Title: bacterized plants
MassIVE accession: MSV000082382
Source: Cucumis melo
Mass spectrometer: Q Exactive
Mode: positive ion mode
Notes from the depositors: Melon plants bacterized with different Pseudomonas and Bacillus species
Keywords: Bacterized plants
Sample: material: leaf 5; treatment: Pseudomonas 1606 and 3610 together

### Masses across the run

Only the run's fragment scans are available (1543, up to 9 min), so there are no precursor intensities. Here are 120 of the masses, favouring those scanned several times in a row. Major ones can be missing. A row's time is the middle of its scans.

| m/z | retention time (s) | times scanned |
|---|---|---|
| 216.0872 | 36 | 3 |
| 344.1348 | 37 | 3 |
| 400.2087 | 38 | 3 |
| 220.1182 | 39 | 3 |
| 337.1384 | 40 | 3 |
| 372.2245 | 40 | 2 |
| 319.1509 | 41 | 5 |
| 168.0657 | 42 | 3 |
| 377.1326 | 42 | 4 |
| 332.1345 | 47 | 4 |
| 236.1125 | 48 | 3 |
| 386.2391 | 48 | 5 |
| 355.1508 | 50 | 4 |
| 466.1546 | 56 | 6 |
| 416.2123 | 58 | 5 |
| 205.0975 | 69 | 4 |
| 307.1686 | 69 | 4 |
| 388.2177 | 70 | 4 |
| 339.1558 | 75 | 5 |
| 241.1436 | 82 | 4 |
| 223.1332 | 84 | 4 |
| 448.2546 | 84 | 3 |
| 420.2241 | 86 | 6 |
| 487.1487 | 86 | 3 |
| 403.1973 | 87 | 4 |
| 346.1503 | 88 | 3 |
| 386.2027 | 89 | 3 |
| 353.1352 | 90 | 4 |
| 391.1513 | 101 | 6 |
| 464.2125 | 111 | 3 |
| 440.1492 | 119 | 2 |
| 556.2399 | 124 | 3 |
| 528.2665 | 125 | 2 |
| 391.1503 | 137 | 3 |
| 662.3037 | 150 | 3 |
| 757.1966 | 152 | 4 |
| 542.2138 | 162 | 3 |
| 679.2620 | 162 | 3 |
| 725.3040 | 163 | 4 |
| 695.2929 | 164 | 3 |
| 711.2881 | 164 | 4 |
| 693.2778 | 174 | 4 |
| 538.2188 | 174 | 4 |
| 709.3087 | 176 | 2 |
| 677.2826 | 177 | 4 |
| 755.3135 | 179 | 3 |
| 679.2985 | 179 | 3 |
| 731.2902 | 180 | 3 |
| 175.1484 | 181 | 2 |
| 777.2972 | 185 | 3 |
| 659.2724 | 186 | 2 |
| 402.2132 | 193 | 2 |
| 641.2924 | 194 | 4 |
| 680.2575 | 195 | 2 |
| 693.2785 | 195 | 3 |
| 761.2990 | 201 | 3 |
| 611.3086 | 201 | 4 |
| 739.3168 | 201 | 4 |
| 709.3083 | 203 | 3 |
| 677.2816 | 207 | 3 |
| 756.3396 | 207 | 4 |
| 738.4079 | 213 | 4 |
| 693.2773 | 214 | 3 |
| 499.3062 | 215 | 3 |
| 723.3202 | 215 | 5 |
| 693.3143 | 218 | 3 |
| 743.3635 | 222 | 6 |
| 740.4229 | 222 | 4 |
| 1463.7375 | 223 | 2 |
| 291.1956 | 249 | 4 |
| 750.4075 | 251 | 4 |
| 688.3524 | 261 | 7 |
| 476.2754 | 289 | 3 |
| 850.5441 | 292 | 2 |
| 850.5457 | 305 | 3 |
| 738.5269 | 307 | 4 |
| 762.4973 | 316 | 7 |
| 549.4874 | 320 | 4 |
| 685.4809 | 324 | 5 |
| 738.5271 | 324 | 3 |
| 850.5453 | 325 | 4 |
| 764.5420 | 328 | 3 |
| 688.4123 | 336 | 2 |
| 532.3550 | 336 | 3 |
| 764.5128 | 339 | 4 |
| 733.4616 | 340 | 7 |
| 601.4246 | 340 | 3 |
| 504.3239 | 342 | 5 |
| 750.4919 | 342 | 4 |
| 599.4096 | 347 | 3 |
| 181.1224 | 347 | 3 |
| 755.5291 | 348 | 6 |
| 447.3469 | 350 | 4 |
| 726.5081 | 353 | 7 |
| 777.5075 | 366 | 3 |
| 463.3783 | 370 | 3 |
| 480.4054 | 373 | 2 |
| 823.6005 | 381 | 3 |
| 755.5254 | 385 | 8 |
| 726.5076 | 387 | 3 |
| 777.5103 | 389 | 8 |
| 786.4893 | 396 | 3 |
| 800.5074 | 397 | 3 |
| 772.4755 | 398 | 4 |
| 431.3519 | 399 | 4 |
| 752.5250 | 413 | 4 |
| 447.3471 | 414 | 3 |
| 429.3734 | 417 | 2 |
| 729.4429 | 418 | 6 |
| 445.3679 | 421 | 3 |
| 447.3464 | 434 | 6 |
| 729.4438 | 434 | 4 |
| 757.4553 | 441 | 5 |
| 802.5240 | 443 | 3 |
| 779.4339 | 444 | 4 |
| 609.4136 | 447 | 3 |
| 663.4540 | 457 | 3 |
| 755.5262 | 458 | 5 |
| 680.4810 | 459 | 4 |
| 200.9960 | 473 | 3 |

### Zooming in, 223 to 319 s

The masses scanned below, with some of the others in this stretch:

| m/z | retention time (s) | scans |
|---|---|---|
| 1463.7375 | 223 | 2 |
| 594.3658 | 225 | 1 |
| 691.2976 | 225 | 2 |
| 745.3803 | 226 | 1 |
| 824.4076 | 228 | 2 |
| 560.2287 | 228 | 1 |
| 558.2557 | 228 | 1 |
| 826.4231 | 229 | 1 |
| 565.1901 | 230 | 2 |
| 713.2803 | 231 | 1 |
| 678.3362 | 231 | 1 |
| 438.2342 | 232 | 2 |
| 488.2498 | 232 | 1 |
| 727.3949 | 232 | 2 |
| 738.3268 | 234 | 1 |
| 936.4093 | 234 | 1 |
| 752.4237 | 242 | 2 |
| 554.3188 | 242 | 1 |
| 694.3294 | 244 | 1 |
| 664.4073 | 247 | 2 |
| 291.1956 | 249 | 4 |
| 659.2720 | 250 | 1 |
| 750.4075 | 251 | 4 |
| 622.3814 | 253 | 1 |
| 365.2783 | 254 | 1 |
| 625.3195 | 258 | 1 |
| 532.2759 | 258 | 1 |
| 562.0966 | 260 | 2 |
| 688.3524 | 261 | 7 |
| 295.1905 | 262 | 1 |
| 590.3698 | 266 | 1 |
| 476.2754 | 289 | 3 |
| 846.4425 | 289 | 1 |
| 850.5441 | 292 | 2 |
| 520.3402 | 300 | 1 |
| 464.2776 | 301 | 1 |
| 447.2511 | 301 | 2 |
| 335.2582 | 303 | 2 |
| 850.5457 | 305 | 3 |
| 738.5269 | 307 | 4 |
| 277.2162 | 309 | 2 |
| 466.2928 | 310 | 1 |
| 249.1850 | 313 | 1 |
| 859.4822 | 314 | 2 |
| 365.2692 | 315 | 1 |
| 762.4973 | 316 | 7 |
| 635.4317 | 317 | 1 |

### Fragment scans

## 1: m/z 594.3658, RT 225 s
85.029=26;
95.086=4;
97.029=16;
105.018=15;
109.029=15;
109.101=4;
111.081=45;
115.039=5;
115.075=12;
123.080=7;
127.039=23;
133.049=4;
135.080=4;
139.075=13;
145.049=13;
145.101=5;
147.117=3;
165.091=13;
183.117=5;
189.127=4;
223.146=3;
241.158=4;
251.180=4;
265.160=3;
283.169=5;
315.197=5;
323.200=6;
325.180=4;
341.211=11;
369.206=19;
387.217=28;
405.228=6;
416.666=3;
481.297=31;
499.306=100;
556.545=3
Ion C32H52NO9+, likely [M+NH4]+ of C32H48O9; structure open. (p = 0.94). Class: Steroids and steroid derivatives.
Peak formulas, by exact mass: 85.029 C4H5O2+ | 95.086 C7H11+ | 97.029 C5H5O2+ | 105.018 C3H5O4+ | 109.029 C6H5O2+ | 111.081 C7H11O+ | 115.039 C5H7O3+ | 115.075 C6H11O2+ | 123.080 C8H11O+ | 127.039 C6H7O3+ | 135.080 C9H11O+ | 139.075 C8H11O2+ | 145.049 C6H9O4+ | 145.101 C11H13+ | 165.091 C10H13O2+ | 183.117 C14H15+ | 251.180 C19H23+ | 283.169 C19H23O2+ | 323.200 C22H27O2+ | 325.180 C21H25O3+ | 341.211 C22H29O3+ | 387.217 C23H31O5+ | 405.228 C23H33O6+ (C9H19NO3 lost) | 481.297 C30H41O5+ | 499.306 C30H43O6+
Chance of each structure for C32H48O9 [M+NH4]+: CC(=O)OC(C)(C)C=CC(=O)C(C)(O)C1C(O)CC2(C)C3C(O)C=C4C(CC(O)C(O)C4(C)C)C3(C)C(=O)CC12C, p=0.34 | CC(=O)OC1C(C(C)(O)C(=O)C=CC(C)(C)O)C2(C)CC(=O)C3(C)C4CC(O)C(O)C(C)(C)C4=CCC3C2(C)C1O, p=0.05 | CC(=O)OC(C)(C)C=CC(=O)C(C)(O)C1C(O)CC2(C)C3CC=C(C(C)C)C(CC(=O)CO)C3(CO)C(=O)CC12C, p=0.04 | CC(=O)OC1C(O)C(C(C)(O)C(=O)C=CC(C)(C)O)C2(C)CC(=O)C3(C)C4CC(O)C(O)C(C)(C)C4=CCC3C12C, p=0.04 | something else, p=0.53

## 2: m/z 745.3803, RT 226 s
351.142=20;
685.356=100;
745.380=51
Best ion formula, uncertain: C38H58NaO13+. (p = 0.81).
Peak formulas, by exact mass: 351.142 C16H24NaO7+ | 685.356 C36H54NaO11+ (C2H4O2 lost) | 745.380 C38H58NaO13+ (precursor)
Chance of each structure for C38H58O13 [M+Na]+: Arvenin II, CC(=O)OC(C)(C)CCC(=O)C(C)(O)C1C(O)CC2(C)C3CC=C4C(CC(OC5OC(CO)C(O)C(O)C5O)C(=O)C4(C)C)C3(C)C(=O)CC12C, p=0.12 | something else, p=0.88

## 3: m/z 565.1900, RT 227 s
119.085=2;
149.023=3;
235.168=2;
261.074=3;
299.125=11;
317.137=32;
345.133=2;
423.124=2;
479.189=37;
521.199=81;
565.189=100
Ion C25H34NaO13+, likely [M+Na]+ of C25H34O13; structure open. (p = 0.96).
Peak formulas, by exact mass: 299.125 C16H20NaO4+ | 317.137 C16H22NaO5+ | 479.189 C22H32NaO10+ (C3H2O3 lost) | 521.199 C24H34NaO11+ (CO2 lost) | 565.189 C25H34NaO13+ (precursor)

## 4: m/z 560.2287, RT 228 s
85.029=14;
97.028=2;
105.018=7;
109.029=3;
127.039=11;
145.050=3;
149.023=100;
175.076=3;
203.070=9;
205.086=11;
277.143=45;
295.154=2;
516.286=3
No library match. Tentative formulas, best first: C32H34NO8+, score 0.68. Assuming C32H34NO8+: assigned ions: 277.143 C16H21O4+, 205.086 C12H13O3+, 203.070 C12H11O3+, 149.023 C8H5O3+, 127.039 C6H7O3+, 105.018 C3H5O4+, 85.029 C4H5O2+.

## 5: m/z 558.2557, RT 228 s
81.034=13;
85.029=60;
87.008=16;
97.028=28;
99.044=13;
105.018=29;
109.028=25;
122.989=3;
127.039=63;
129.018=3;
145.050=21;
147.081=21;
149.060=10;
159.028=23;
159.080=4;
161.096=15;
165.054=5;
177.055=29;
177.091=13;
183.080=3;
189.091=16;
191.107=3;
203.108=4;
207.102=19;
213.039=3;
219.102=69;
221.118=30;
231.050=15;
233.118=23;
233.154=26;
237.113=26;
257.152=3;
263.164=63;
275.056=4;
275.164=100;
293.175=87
Ion C26H40NO12+, likely [M+NH4]+ of C26H36O12; structure open. (p = 0.98).
Peak formulas, by exact mass: 81.034 C5H5O+ | 85.029 C4H5O2+ | 87.008 C3H3O3+ | 97.028 C5H5O2+ | 99.044 C5H7O2+ | 105.018 C3H5O4+ | 109.028 C6H5O2+ | 127.039 C6H7O3+ | 145.050 C6H9O4+ | 147.081 C10H11O+ | 149.060 C9H9O2+ | 159.028 C6H7O5+ | 159.080 C11H11O+ | 161.096 C11H13O+ | 165.054 C9H9O3+ | 177.055 C10H9O3+ | 177.091 C11H13O2+ | 189.091 C12H13O2+ | 207.102 C12H15O3+ | 219.102 C13H15O3+ | 221.118 C13H17O3+ | 231.050 C9H11O7+ | 233.118 C14H17O3+ | 233.154 C15H21O2+ | 237.113 C13H17O4+ | 263.164 C16H23O3+ | 275.164 C17H23O3+ | 293.175 C17H25O4+

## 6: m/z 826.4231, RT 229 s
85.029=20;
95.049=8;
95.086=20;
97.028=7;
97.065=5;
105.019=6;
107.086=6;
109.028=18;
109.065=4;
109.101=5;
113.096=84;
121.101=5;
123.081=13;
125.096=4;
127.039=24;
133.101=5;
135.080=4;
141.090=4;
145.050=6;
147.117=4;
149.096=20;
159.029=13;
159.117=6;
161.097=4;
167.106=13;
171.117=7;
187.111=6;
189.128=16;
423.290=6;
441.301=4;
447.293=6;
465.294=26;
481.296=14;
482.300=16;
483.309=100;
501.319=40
The ion is C41H64NO16+. (p = 1.00). Class: Steroids and steroid derivatives.
Peak formulas, by exact mass: 85.029 C4H5O2+ | 95.049 C6H7O+ | 95.086 C7H11+ | 97.028 C5H5O2+ | 97.065 C6H9O+ | 105.019 C3H5O4+ | 107.086 C8H11+ | 109.028 C6H5O2+ | 109.065 C7H9O+ | 109.101 C8H13+ | 113.096 C7H13O+ | 121.101 C9H13+ | 123.081 C8H11O+ | 127.039 C6H7O3+ | 133.101 C10H13+ | 135.080 C9H11O+ | 145.050 C6H9O4+ | 147.117 C11H15+ | 149.096 C10H13O+ | 159.029 C6H7O5+ | 159.117 C12H15+ | 161.097 C11H13O+ | 167.106 C10H15O2+ | 171.117 C13H15+ | 187.111 C13H15O+ | 189.128 C13H17O+ | 423.290 C28H39O3+ | 441.301 C28H41O4+ | 481.296 C30H41O5+

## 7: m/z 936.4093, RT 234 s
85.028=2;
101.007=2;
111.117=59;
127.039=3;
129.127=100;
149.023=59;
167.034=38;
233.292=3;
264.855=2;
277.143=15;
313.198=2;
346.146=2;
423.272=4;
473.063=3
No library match. No formula scored well. Fragments with one fitting formula: 129.127 C8H17O+, 111.117 C8H15+.

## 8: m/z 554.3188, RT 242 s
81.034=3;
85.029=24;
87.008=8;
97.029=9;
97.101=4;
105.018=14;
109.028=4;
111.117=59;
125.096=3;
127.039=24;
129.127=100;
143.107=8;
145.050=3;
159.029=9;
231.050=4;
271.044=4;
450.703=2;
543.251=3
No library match. Tentative formulas, best first: C25H48NO12+, score 0.48. Fragments with one fitting formula: 143.107 C8H15O2+, 129.127 C8H17O+, 127.039 C6H7O3+, 111.117 C8H15+, 105.018 C3H5O4+, 97.029 C5H5O2+, 87.008 C3H3O3+, 85.029 C4H5O2+.

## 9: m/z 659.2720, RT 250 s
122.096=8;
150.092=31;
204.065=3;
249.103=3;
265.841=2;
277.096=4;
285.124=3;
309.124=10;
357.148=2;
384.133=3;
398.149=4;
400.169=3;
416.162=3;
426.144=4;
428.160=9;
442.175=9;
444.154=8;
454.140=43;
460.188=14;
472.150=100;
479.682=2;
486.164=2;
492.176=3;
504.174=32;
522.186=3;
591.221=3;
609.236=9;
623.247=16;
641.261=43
Ion C35H39N4O9+, likely [M+H]+ of C35H38N4O9; structure open. (p = 1.00). Class: Tetrapyrroles and derivatives.
Peak formulas, by exact mass: 122.096 C8H12N+ | 150.092 C9H12NO+ | 309.124 C18H17N2O3+ | 398.149 C24H20N3O3+ | 426.144 C25H20N3O4+ | 428.160 C25H22N3O4+ | 444.154 C25H22N3O5+ | 454.140 C26H20N3O5+ | 460.188 C26H26N3O5+ (C9H13NO4 lost) | 472.150 C26H22N3O6+ (C9H17NO3 lost) | 609.236 C34H33N4O7+ | 641.261 C35H37N4O8+ (H2O lost)

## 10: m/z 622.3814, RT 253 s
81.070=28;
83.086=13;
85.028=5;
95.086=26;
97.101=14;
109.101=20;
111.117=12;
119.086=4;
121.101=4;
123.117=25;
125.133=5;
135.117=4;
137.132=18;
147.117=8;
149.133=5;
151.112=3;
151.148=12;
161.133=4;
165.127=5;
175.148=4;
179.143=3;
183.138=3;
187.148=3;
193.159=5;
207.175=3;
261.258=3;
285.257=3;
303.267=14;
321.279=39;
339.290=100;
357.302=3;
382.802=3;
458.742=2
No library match. Tentative formulas, best first: C30H56NO12+, score 0.47. Fragments with one fitting formula: 165.127 C11H17O+, 151.148 C11H19+, 149.133 C11H17+, 147.117 C11H15+, 137.132 C10H17+, 125.133 C9H17+, 123.117 C9H15+, 111.117 C8H15+, 109.101 C8H13+, 97.101 C7H13+, 95.086 C7H11+, 83.086 C6H11+, 81.070 C6H9+.

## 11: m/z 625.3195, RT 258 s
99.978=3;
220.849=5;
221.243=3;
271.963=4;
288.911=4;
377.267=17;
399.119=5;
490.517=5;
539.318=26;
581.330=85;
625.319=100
Ion C30H50NaO12+, likely [M+Na]+ of C30H50O12; structure open. (p = 0.93).
Peak formulas, by exact mass: 377.267 C21H38NaO4+ | 539.318 C27H48NaO9+ (C3H2O3 lost) | 581.330 C29H50NaO10+ (CO2 lost) | 625.319 C30H50NaO12+ (precursor)

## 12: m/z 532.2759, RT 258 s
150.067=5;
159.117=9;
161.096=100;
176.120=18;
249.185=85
Formula only (level 4): C25H38O11, [M+NH4]+.
Peak formulas, by exact mass: 159.117 C12H15+ | 161.096 C11H13O+ | 176.120 C12H16O+• | 249.185 C16H25O2+

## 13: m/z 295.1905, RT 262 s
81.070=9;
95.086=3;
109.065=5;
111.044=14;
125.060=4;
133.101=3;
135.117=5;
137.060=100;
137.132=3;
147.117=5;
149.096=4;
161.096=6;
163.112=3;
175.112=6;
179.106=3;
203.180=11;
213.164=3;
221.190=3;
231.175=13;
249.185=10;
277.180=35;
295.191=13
The ion is C17H27O4+. (p = 0.99).
Peak formulas, by exact mass: 81.070 C6H9+ | 109.065 C7H9O+ (C10H18O3 lost) | 111.044 C6H7O2+ (C11H20O2 lost) | 135.117 C10H15+ (C7H12O4 lost) | 137.060 C8H9O2+ (C9H18O2 lost) | 147.117 C11H15+ (C6H12O4 lost) | 161.096 C11H13O+ (C6H14O3 lost) | 175.112 C12H15O+ (C5H12O3 lost) | 203.180 C15H23+ (C2H4O4 lost) | 231.175 C16H23O+ (CH2O2 + H2O lost) | 249.185 C16H25O2+ (CH2O2 lost) | 277.180 C17H25O3+ (H2O lost) | 295.191 C17H27O4+ (precursor)

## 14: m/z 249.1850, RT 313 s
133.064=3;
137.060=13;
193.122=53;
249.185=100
The ion is C16H25O2+. Possibly formed in the source. (p = 1.00).
Peak formulas, by exact mass: 133.064 C9H9O+ (C7H16O lost) | 137.060 C8H9O2+ (C8H16 lost) | 193.122 C12H17O2+ (C4H8 lost) | 249.185 C16H25O2+ (precursor)

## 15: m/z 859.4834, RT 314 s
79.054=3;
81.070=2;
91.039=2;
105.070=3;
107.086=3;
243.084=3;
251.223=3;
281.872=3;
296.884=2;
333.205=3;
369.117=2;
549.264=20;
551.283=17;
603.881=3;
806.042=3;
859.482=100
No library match. No formula scored well. Fragments with one fitting formula: 107.086 C8H11+, 105.070 C8H9+, 91.039 C3H7O3+, 81.070 C6H9+, 79.054 C6H7+.

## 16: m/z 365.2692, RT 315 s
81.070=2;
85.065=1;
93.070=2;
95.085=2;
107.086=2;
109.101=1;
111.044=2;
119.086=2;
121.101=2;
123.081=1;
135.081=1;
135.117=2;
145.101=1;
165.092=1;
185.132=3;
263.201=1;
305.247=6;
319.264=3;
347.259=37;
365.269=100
Ion C22H37O4+, likely [M+H]+ of C22H36O4; structure open. (p = 0.77).
Peak formulas, by exact mass: 81.070 C6H9+ | 93.070 C7H9+ | 95.085 C7H11+ | 107.086 C8H11+ | 111.044 C6H7O2+ | 119.086 C9H11+ | 121.101 C9H13+ | 135.117 C10H15+ | 185.132 C14H17+ | 305.247 C20H33O2+ (C2H4O2 lost) | 319.264 C21H35O2+ (CH2O2 lost) | 347.259 C22H35O3+ (H2O lost) | 365.269 C22H37O4+ (precursor)

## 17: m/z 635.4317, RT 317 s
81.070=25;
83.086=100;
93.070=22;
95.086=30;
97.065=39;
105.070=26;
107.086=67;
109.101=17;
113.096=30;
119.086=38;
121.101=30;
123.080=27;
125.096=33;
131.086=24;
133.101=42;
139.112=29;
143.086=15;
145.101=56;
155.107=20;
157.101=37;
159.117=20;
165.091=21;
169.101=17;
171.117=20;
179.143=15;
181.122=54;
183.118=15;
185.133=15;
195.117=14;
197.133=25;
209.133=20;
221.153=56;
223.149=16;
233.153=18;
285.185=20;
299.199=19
Formula C40H58O6 ([M+H]+), rings plus double bonds: 12. No structure assigned.
Peak formulas, by exact mass: 81.070 C6H9+ | 83.086 C6H11+ | 93.070 C7H9+ | 95.086 C7H11+ | 97.065 C6H9O+ | 105.070 C8H9+ | 107.086 C8H11+ | 109.101 C8H13+ | 113.096 C7H13O+ | 119.086 C9H11+ | 121.101 C9H13+ | 123.080 C8H11O+ | 125.096 C8H13O+ | 131.086 C10H11+ | 133.101 C10H13+ | 139.112 C9H15O+ | 143.086 C11H11+ | 145.101 C11H13+ | 155.107 C9H15O2+ | 157.101 C12H13+ | 159.117 C12H15+ | 165.091 C10H13O2+ | 169.101 C13H13+ | 171.117 C13H15+ | 179.143 C12H19O+ | 181.122 C11H17O2+ | 183.118 C14H15+ | 185.133 C14H17+ | 195.117 C15H15+ | 197.133 C15H17+ | 209.133 C16H17+ | 221.153 C14H21O2+ | 223.149 C17H19+ | 233.153 C15H21O2+ | 285.185 C19H25O2+

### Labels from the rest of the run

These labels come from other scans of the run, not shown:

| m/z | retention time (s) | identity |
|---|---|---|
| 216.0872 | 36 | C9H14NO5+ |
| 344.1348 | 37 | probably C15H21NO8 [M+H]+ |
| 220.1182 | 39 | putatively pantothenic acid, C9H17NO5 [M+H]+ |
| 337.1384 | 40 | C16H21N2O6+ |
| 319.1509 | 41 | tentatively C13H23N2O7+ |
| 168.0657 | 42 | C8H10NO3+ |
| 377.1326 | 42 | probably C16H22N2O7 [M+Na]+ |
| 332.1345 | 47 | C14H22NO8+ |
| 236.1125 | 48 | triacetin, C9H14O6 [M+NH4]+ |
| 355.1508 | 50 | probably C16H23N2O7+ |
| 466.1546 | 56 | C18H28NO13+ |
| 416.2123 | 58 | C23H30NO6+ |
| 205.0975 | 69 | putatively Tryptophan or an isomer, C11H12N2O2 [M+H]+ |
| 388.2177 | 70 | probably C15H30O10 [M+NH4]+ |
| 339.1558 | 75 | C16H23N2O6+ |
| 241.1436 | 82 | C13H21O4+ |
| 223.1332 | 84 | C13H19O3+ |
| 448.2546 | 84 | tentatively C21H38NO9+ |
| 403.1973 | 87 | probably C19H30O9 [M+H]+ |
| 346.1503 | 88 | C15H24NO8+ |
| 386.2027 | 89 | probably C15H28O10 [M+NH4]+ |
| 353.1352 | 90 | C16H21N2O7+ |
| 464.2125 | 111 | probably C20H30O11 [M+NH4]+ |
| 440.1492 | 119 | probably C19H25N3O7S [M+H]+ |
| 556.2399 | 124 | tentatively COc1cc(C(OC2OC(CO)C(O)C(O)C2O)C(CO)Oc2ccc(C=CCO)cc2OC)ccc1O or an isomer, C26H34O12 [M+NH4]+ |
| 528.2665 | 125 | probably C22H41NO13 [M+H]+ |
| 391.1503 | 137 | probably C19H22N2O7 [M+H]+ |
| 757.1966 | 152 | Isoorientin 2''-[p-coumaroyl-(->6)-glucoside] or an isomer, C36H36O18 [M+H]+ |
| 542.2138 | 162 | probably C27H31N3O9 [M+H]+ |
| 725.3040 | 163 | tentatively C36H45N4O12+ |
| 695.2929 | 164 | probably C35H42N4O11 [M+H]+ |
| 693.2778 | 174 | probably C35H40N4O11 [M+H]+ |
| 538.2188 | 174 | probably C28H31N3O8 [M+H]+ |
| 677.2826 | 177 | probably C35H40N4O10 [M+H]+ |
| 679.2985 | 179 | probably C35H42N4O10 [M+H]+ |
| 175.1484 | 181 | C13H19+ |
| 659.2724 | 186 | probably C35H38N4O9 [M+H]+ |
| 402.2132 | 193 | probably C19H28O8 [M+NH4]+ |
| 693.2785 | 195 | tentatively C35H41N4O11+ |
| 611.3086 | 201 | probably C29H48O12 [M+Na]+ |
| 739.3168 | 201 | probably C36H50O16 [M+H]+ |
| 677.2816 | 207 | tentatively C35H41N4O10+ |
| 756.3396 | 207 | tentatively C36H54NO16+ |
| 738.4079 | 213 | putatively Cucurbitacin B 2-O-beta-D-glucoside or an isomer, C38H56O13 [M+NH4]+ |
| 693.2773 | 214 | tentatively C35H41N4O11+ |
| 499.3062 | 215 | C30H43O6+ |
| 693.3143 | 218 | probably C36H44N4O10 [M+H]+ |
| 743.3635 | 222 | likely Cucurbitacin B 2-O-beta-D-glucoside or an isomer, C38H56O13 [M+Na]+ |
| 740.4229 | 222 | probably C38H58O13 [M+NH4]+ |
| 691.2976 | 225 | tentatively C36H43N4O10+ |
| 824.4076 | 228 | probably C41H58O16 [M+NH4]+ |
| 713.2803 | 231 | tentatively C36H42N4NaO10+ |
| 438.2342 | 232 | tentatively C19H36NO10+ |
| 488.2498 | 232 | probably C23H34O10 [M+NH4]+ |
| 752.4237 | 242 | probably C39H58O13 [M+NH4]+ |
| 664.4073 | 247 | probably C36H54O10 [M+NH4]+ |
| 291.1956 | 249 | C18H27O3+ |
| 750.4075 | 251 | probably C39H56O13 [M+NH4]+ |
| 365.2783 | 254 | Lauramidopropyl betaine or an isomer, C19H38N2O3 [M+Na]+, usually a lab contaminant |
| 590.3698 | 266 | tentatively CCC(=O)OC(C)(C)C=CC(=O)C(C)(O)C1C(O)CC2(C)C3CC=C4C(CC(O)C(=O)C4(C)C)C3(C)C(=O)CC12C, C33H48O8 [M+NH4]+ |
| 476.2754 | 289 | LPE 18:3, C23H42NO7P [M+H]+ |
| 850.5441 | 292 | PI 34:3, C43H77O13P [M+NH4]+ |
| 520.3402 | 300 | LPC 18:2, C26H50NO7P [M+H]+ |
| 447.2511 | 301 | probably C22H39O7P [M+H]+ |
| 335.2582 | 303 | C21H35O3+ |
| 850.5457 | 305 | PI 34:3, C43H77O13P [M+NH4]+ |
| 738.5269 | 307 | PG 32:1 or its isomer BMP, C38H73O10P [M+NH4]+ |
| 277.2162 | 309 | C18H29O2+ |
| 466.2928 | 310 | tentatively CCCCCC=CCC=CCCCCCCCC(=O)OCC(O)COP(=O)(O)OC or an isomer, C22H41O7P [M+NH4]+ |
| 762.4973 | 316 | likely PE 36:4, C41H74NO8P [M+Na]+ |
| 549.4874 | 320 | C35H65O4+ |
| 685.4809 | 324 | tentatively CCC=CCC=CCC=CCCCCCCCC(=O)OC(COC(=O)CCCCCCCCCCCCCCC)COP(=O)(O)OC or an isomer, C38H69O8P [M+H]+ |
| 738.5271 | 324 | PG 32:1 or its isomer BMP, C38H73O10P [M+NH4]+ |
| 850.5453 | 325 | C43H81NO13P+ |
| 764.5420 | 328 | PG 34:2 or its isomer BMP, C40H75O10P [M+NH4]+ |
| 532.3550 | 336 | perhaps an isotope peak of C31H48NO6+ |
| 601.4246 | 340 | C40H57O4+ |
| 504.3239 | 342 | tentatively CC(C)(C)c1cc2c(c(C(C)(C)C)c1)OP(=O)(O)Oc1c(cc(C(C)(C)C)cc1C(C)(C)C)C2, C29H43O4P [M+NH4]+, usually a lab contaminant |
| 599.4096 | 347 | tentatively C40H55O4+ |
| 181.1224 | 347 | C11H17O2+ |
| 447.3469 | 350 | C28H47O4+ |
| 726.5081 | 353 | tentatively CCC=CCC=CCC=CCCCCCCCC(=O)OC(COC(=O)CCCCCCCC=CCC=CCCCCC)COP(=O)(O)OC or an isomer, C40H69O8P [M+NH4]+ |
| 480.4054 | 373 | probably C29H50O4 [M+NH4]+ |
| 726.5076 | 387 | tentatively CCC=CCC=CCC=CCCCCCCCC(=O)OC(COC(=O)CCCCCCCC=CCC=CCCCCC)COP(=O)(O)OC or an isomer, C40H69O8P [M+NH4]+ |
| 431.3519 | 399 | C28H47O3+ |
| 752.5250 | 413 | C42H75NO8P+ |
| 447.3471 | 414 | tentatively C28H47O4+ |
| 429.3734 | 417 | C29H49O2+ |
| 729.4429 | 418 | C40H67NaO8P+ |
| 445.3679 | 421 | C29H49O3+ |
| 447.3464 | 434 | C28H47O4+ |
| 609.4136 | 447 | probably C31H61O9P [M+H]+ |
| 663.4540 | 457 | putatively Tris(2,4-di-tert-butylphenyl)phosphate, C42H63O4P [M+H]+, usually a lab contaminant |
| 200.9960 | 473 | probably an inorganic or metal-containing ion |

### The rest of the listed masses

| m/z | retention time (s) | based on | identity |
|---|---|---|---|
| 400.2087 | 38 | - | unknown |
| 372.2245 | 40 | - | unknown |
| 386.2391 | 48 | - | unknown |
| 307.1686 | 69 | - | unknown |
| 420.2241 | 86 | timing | probably [M+NH4]+ of the molecule that gives 403.1973 (C19H30O9) |
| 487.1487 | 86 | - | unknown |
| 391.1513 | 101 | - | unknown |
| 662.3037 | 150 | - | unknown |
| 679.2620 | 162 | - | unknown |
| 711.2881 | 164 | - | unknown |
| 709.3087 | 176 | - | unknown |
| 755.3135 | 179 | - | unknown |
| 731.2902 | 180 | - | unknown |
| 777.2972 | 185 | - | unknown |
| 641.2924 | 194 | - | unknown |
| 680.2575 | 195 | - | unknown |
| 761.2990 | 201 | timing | probably [M+Na]+ of the molecule that gives 739.3168 (C36H50O16) |
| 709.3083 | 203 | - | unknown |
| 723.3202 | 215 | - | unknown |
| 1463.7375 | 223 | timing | probably [2M+Na]+ of the molecule that gives 743.3635 (likely Cucurbitacin B 2-O-beta-D-glucoside or an isomer) |
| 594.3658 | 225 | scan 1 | probably C32H48O9 [M+NH4]+ |
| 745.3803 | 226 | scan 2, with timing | probably [M+Na]+ of the molecule that gives 740.4229 (C38H58O13) |
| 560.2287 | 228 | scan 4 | unknown |
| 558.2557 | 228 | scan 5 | probably C26H36O12 [M+NH4]+ |
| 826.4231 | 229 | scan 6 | C41H64NO16+ |
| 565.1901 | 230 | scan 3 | probably C25H34O13 [M+Na]+ |
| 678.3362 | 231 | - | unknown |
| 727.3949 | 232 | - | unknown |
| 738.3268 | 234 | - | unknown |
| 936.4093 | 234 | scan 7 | unknown |
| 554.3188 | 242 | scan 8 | unknown |
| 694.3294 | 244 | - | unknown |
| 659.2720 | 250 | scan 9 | probably C35H38N4O9 [M+H]+ |
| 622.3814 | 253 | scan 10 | unknown |
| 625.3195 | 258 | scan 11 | probably C30H50O12 [M+Na]+ |
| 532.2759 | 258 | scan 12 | probably C25H38O11 [M+NH4]+ |
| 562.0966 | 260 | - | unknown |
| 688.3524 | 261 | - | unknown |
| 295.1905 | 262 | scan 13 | C17H27O4+ |
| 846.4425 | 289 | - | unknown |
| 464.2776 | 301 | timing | probably [M+NH4]+ of the molecule that gives 447.2511 (C22H39O7P) |
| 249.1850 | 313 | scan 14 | C16H25O2+ |
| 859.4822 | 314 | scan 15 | unknown |
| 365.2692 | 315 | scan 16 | probably C22H36O4 [M+H]+ |
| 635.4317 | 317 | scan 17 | probably C40H58O6 [M+H]+ |
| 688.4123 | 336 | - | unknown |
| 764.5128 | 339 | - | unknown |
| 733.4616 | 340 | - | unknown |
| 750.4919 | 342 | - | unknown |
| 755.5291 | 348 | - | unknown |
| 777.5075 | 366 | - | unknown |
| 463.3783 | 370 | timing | probably [M+H]+ of the molecule that gives 480.4054 (C29H50O4) |
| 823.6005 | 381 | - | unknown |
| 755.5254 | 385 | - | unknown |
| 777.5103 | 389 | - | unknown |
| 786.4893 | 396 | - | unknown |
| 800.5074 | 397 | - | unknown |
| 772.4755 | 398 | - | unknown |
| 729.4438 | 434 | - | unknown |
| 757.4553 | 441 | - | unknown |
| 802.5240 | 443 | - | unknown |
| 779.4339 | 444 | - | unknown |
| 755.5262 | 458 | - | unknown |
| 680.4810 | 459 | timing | probably [M+NH4]+ of the molecule that gives 663.4540 (putatively Tris(2,4-di-tert-butylphenyl)phosphate), usually a lab contaminant |

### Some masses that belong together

- At 87 s, 2 masses probably come from one molecule, C19H30O9: 403.1973 [M+H]+ and 420.2241 [M+NH4]+.
- At 201 s, 2 masses probably come from one molecule, C36H50O16: 739.3168 [M+H]+ and 761.2990 [M+Na]+.
- At 222 s, 2 masses probably come from one molecule, likely Cucurbitacin B 2-O-beta-D-glucoside or an isomer (C38H56O13): 743.3635 [M+Na]+ and 1463.7375 [2M+Na]+.
- At 222 s, 2 masses probably come from one molecule, C38H58O13: 740.4229 [M+NH4]+ and 745.3803 [M+Na]+.
- At 301 s, 2 masses probably come from one molecule, C22H39O7P: 447.2511 [M+H]+ and 464.2776 [M+NH4]+.
- At 373 s, 2 masses probably come from one molecule, C29H50O4: 480.4054 [M+NH4]+ and 463.3783 [M+H]+.
- At 457 s, 2 masses probably come from one molecule, putatively Tris(2,4-di-tert-butylphenyl)phosphate (C42H63O4P), usually a lab contaminant: 663.4540 [M+H]+ and 680.4810 [M+NH4]+.